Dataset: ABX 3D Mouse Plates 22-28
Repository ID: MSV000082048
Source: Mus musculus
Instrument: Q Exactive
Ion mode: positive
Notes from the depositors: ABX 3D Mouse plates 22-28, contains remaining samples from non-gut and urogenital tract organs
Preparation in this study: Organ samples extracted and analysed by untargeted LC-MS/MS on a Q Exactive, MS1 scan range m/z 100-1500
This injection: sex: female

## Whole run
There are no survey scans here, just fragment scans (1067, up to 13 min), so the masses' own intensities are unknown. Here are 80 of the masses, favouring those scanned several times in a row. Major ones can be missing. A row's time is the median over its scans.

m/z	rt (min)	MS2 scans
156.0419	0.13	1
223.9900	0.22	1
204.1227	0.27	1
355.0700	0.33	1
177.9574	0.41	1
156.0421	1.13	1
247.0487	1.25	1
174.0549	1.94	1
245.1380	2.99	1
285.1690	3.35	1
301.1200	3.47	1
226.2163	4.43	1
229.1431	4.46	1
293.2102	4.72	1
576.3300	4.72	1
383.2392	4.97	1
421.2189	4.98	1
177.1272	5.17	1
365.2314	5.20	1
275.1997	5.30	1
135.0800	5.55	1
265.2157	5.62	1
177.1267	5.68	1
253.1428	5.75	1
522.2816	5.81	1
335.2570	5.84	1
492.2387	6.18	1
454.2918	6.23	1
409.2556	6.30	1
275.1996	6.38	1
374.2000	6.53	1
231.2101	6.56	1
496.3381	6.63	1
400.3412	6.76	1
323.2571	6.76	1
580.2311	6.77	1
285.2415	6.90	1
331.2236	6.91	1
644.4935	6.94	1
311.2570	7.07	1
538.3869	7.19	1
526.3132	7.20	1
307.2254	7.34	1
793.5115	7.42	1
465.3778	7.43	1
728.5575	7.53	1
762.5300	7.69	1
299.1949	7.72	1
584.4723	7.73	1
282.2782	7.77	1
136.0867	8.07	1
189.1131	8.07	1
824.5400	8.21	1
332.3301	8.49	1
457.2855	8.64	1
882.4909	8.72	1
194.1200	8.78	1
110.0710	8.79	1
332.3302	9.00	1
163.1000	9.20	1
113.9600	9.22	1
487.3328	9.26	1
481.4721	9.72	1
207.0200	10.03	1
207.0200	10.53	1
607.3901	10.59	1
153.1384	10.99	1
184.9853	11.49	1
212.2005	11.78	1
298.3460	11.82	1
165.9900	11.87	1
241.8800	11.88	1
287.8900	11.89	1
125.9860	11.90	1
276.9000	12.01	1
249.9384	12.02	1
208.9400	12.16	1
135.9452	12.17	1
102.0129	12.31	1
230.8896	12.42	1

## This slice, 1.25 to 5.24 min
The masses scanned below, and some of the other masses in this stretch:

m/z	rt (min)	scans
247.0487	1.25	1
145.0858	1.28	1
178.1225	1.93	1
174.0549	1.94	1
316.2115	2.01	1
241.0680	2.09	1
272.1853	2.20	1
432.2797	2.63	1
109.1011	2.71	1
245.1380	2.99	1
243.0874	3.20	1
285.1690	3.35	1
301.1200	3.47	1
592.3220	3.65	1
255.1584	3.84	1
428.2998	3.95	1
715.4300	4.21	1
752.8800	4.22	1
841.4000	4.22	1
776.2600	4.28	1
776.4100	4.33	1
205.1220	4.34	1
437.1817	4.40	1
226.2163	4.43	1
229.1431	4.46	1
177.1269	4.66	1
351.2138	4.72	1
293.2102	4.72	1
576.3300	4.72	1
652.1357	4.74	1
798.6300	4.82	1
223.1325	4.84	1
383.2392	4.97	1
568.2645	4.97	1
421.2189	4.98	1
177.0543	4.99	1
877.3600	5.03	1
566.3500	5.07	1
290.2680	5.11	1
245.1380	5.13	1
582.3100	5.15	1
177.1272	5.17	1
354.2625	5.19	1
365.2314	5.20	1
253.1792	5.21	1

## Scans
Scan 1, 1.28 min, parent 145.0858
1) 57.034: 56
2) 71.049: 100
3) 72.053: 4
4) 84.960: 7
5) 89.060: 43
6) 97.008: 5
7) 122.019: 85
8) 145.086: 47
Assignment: The ion is C7H13O3+. Confidence 0.94.
Chance of each structure for C7H14O4 [M+H-H2O]+:
  0.46 1-butyrylglycerol, CCCC(=O)OCC(O)CO
  0.04 3,3-dihydroxypropyl butanoate, CCCC(=O)OCCC(O)O
  0.03 2,3-dihydroxypropyl 2-methylpropanoate, CC(C)C(=O)OCC(O)CO
  0.47 something else
Annotated peaks:
  m/z 57.034 C3H5O+
  m/z 71.049 C4H7O+
  m/z 89.060 C4H9O2+
  m/z 145.086 precursor

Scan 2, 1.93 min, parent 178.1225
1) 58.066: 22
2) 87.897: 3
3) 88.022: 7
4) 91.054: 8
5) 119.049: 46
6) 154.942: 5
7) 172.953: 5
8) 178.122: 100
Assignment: The ion is C11H16NO+. Confidence 1.00.
Chance of each structure for C11H16NO [M]+:
  0.29 (3-formylphenyl)methyl-trimethylazanium, C[N+](C)(C)Cc1cccc(C=O)c1
  0.27 (2-formylphenyl)methyl-trimethylazanium, C[N+](C)(C)Cc1ccccc1C=O
  0.16 trimethyl(phenacyl)azanium, C[N+](C)(C)CC(=O)c1ccccc1
  0.04 (4-formylphenyl)methyl-trimethylazanium, C[N+](C)(C)Cc1ccc(C=O)cc1
  0.24 something else
Annotated peaks:
  m/z 58.066 C3H8N+
  m/z 91.054 C7H7+
  m/z 119.049 C8H7O+
  m/z 178.122 precursor

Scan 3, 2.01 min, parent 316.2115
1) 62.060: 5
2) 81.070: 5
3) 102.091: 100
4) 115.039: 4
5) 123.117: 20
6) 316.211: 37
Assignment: Likely formula C16H29NO5 ([M+H]+, ion C16H30NO5+). Confidence 0.91. Likely class: Fatty Acyls.
Chance of each structure for C16H29NO5 [M+H]+:
  0.11 COC(=O)CCC(=O)OCCN1C(C)(C)CC(O)CC1(C)C
  0.03 CC1(C)CC(OC(=O)CCCC(=O)O)CC(C)(C)N1CCO (in silico)
  0.03 COC(=O)CCC(=O)OC1CC(C)(C)N(CCO)C(C)(C)C1 (in silico)
  0.83 something else
Annotated peaks:
  m/z 62.060 C2H8NO+
  m/z 81.070 C6H9+
  m/z 102.091 C5H12NO+
  m/z 115.039 C5H7O3+
  m/z 123.117 C9H15+
  m/z 316.211 precursor

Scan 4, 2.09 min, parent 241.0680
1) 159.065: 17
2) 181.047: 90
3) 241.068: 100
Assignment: [M+Na]+ of C9H14O6: triacetin, CC(=O)OCC(COC(C)=O)OC(C)=O, or an isomer much like it. Confidence 0.96.
Chance of each structure for C9H14O6 [M+Na]+:
  0.45 triacetin, CC(=O)OCC(COC(C)=O)OC(C)=O
  0.55 something else
Annotated peaks:
  m/z 159.065 C7H11O4+
  m/z 181.047 C7H10NaO4+
  m/z 241.068 precursor

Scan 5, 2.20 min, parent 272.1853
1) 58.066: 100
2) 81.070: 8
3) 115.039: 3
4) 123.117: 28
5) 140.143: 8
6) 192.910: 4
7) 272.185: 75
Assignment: Likely formula C14H25NO4 ([M+H]+, ion C14H26NO4+). Confidence 0.97.
Chance of each structure for C14H25NO4 [M+H]+:
  0.25 COC(=O)CCC(=O)OC1CC(C)(C)NC(C)(C)C1
  0.23 CC1(C)CC(OC(=O)CCCC(=O)O)CC(C)(C)N1
  0.04 CC(CC(=O)OC1CC(C)(C)NC(C)(C)C1)C(=O)O
  0.48 something else
Annotated peaks:
  m/z 58.066 C3H8N+
  m/z 81.070 C6H9+
  m/z 123.117 C9H15+
  m/z 140.143 C9H18N+
  m/z 272.185 precursor

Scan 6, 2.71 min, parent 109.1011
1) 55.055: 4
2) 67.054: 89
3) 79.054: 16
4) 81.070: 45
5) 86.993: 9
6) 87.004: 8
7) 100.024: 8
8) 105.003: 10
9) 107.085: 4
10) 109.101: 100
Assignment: The ion is C8H13+. Confidence 1.00.
Annotated peaks:
  m/z 55.055 C4H7+
  m/z 67.054 C5H7+
  m/z 79.054 C6H7+
  m/z 81.070 C6H9+
  m/z 109.101 precursor

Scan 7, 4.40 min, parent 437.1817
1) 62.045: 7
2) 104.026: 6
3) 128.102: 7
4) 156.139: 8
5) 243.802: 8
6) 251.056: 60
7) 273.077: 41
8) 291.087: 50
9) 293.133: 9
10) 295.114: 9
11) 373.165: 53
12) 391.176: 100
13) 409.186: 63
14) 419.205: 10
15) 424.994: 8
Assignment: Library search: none. Formula: undetermined. Mass differences fit CO to 409.186, CH2O2 to 391.176, CH2O2 + H2O to 373.165.

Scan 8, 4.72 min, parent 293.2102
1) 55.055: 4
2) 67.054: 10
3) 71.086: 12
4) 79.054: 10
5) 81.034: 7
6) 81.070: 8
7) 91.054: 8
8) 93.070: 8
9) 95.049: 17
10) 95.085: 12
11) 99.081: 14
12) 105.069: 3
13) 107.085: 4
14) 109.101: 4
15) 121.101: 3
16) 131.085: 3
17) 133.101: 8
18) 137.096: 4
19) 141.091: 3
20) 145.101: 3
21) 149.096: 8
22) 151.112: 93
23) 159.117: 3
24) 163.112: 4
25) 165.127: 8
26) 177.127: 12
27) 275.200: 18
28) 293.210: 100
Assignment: Level 3: related to FA 18:3;O, with -H2 (-2.0157 Da). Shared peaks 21, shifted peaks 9. Formula C18H28O3, [M+H]+. The formula is firmer than the structure.
Annotated peaks:
  m/z 55.055 C4H7+
  m/z 67.054 C5H7+
  m/z 71.086 C5H11+
  m/z 79.054 C6H7+
  m/z 81.034 C5H5O+
  m/z 81.070 C6H9+
  m/z 91.054 C7H7+
  m/z 93.070 C7H9+
  m/z 95.049 C6H7O+
  m/z 95.085 C7H11+
  m/z 99.081 C6H11O+
  m/z 105.069 C8H9+
  m/z 107.085 C8H11+
  m/z 109.101 C8H13+
  m/z 121.101 C9H13+
  m/z 131.085 C10H11+
  m/z 133.101 C10H13+
  m/z 145.101 C11H13+
  m/z 149.096 C10H13O+
  m/z 151.112 C10H15O+
  m/z 159.117 C12H15+
  m/z 163.112 C11H15O+
  m/z 165.127 C11H17O+
  m/z 177.127 C12H17O+
  m/z 275.200 C18H27O2+
  m/z 293.210 precursor

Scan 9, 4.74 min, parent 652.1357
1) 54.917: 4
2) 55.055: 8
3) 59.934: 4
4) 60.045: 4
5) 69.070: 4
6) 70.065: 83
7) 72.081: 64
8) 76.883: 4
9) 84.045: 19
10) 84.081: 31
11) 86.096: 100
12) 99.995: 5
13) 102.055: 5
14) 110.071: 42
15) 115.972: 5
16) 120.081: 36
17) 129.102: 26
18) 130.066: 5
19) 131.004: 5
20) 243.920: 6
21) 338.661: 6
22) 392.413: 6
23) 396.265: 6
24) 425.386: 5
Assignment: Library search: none. Formula: undetermined. Small ions: 129.102 C6H13N2O+, 120.081 C8H10N+, 110.071 C5H8N3+, 102.055 C4H8NO2+, 86.096 C5H12N+, 84.081 C5H10N+, 84.045 C4H6NO+, 72.081 C4H10N+, 70.065 C4H8N+, 55.055 C4H7+. Commonly read as 120.081 (phenylalanine immonium), 110.071 (histidine immonium), 86.096 (leucine or isoleucine immonium), though other structures fit.

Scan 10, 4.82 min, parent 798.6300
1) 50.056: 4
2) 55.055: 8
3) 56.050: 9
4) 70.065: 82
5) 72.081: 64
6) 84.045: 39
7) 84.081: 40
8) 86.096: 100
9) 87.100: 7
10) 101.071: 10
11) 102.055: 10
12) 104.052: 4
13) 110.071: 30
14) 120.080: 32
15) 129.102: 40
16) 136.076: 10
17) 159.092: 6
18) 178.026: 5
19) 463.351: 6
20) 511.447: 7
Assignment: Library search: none. Formula: undetermined. Small ions: 136.076 C8H10NO+, 129.102 C6H13N2O+, 120.080 C8H10N+, 110.071 C5H8N3+, 102.055 C4H8NO2+, 101.071 C4H9N2O+, 86.096 C5H12N+, 84.081 C5H10N+, 84.045 C4H6NO+, 72.081 C4H10N+, 70.065 C4H8N+, 55.055 C4H7+. Commonly read as 120.080 (phenylalanine immonium), 110.071 (histidine immonium), 86.096 (leucine or isoleucine immonium), though other structures fit.

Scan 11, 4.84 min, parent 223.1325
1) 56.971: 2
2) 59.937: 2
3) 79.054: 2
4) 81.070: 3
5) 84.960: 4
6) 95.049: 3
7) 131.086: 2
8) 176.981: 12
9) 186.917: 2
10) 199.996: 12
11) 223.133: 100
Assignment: The ion is C13H19O3+. A better scan would help confirm this.

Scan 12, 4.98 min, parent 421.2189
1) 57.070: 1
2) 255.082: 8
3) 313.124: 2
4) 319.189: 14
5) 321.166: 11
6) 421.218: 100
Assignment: The ion is C21H34NaO7+. Confidence 0.96.
Annotated peaks:
  m/z 57.070 C4H9+
  m/z 313.124 C13H22NaO7+
  m/z 319.189 C19H27O4+
  m/z 321.166 C16H26NaO5+
  m/z 421.218 precursor

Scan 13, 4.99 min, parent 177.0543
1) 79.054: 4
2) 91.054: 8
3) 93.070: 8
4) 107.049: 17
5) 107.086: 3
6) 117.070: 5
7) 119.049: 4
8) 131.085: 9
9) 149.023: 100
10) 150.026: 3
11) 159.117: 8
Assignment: The ion is C10H9O3+. Confidence 0.96.
Annotated peaks:
  m/z 79.054 C6H7+
  m/z 91.054 C7H7+
  m/z 93.070 C7H9+
  m/z 107.049 C7H7O+
  m/z 149.023 C8H5O3+

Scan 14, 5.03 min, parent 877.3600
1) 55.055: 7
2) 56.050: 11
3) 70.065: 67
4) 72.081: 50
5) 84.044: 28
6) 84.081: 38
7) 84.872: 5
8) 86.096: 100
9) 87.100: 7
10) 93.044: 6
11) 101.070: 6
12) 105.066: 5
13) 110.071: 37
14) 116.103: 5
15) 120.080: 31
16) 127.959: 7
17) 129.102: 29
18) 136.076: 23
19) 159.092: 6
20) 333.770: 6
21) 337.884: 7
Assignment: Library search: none. Formula: undetermined. Small ions: 159.092 C10H11N2+, 136.076 C8H10NO+, 129.102 C6H13N2O+, 120.080 C8H10N+, 110.071 C5H8N3+, 105.066 C3H9N2O2+, 101.070 C4H9N2O+, 93.044 C5H5N2+, 86.096 C5H12N+, 84.081 C5H10N+, 84.044 C4H6NO+, 72.081 C4H10N+, 70.065 C4H8N+, 56.050 C3H6N+. Commonly read as 136.076 (tyrosine immonium), 120.080 (phenylalanine immonium), 110.071 (histidine immonium), though other structures fit.

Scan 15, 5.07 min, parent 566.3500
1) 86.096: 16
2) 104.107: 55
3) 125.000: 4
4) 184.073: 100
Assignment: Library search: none. Formula candidates: C25H53NNaO11+, score 0.24. Small ions: 104.107 C5H14NO+, 86.096 C5H12N+. Commonly read as 104.107 (choline), though other structures fit.

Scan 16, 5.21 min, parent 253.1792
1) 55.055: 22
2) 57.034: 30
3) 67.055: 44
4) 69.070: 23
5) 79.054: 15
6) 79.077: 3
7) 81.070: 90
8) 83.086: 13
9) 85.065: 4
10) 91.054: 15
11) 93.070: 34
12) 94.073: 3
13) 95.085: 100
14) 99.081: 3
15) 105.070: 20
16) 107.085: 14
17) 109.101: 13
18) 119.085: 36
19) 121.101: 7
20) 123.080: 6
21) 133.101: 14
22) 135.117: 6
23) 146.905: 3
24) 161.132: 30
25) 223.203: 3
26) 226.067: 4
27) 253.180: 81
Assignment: The ion is C15H25O3+. Confidence 1.00.
Annotated peaks:
  m/z 55.055 C4H7+
  m/z 57.034 C3H5O+
  m/z 67.055 C5H7+
  m/z 69.070 C5H9+
  m/z 79.054 C6H7+
  m/z 81.070 C6H9+
  m/z 83.086 C6H11+
  m/z 85.065 C5H9O+
  m/z 91.054 C7H7+
  m/z 93.070 C7H9+
  m/z 95.085 C7H11+
  m/z 105.070 C8H9+
  m/z 107.085 C8H11+
  m/z 109.101 C8H13+
  m/z 119.085 C9H11+
  m/z 121.101 C9H13+
  m/z 123.080 C8H11O+
  m/z 133.101 C10H13+
  m/z 135.117 C10H15+
  m/z 161.132 C12H17+
  m/z 253.180 precursor

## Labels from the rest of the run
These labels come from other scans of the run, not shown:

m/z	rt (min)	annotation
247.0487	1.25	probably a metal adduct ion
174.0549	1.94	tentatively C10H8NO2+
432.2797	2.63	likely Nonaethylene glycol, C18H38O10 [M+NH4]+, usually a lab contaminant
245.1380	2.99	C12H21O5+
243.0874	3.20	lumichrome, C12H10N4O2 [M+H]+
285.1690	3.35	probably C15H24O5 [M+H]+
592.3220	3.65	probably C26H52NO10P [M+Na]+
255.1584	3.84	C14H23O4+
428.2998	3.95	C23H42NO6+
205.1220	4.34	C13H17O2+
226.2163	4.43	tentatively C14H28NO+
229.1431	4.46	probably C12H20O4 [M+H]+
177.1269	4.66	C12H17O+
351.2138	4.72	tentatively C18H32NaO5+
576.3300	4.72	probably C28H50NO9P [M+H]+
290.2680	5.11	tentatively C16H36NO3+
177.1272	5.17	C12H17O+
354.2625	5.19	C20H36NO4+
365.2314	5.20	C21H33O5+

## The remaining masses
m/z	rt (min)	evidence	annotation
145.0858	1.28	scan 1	C7H13O3+
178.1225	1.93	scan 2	C11H16NO+
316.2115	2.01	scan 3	probably C16H29NO5 [M+H]+
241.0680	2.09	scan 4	triacetin or an isomer, C9H14O6 [M+Na]+
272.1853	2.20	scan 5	probably C14H25NO4 [M+H]+
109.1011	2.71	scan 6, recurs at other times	C8H13+ (perhaps background, or a peak's tail)
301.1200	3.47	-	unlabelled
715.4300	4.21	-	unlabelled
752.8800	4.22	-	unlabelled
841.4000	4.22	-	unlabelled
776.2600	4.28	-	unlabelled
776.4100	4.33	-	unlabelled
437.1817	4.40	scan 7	unlabelled
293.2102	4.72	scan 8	probably C18H28O3 [M+H]+
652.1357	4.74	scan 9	unlabelled
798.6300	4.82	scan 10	unlabelled
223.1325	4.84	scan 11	probably C13H19O3+
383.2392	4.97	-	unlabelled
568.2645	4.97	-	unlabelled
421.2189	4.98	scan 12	C21H34NaO7+
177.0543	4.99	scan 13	C10H9O3+
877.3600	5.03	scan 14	unlabelled
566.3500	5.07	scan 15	unlabelled
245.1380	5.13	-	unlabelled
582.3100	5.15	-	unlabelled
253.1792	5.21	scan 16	C15H25O3+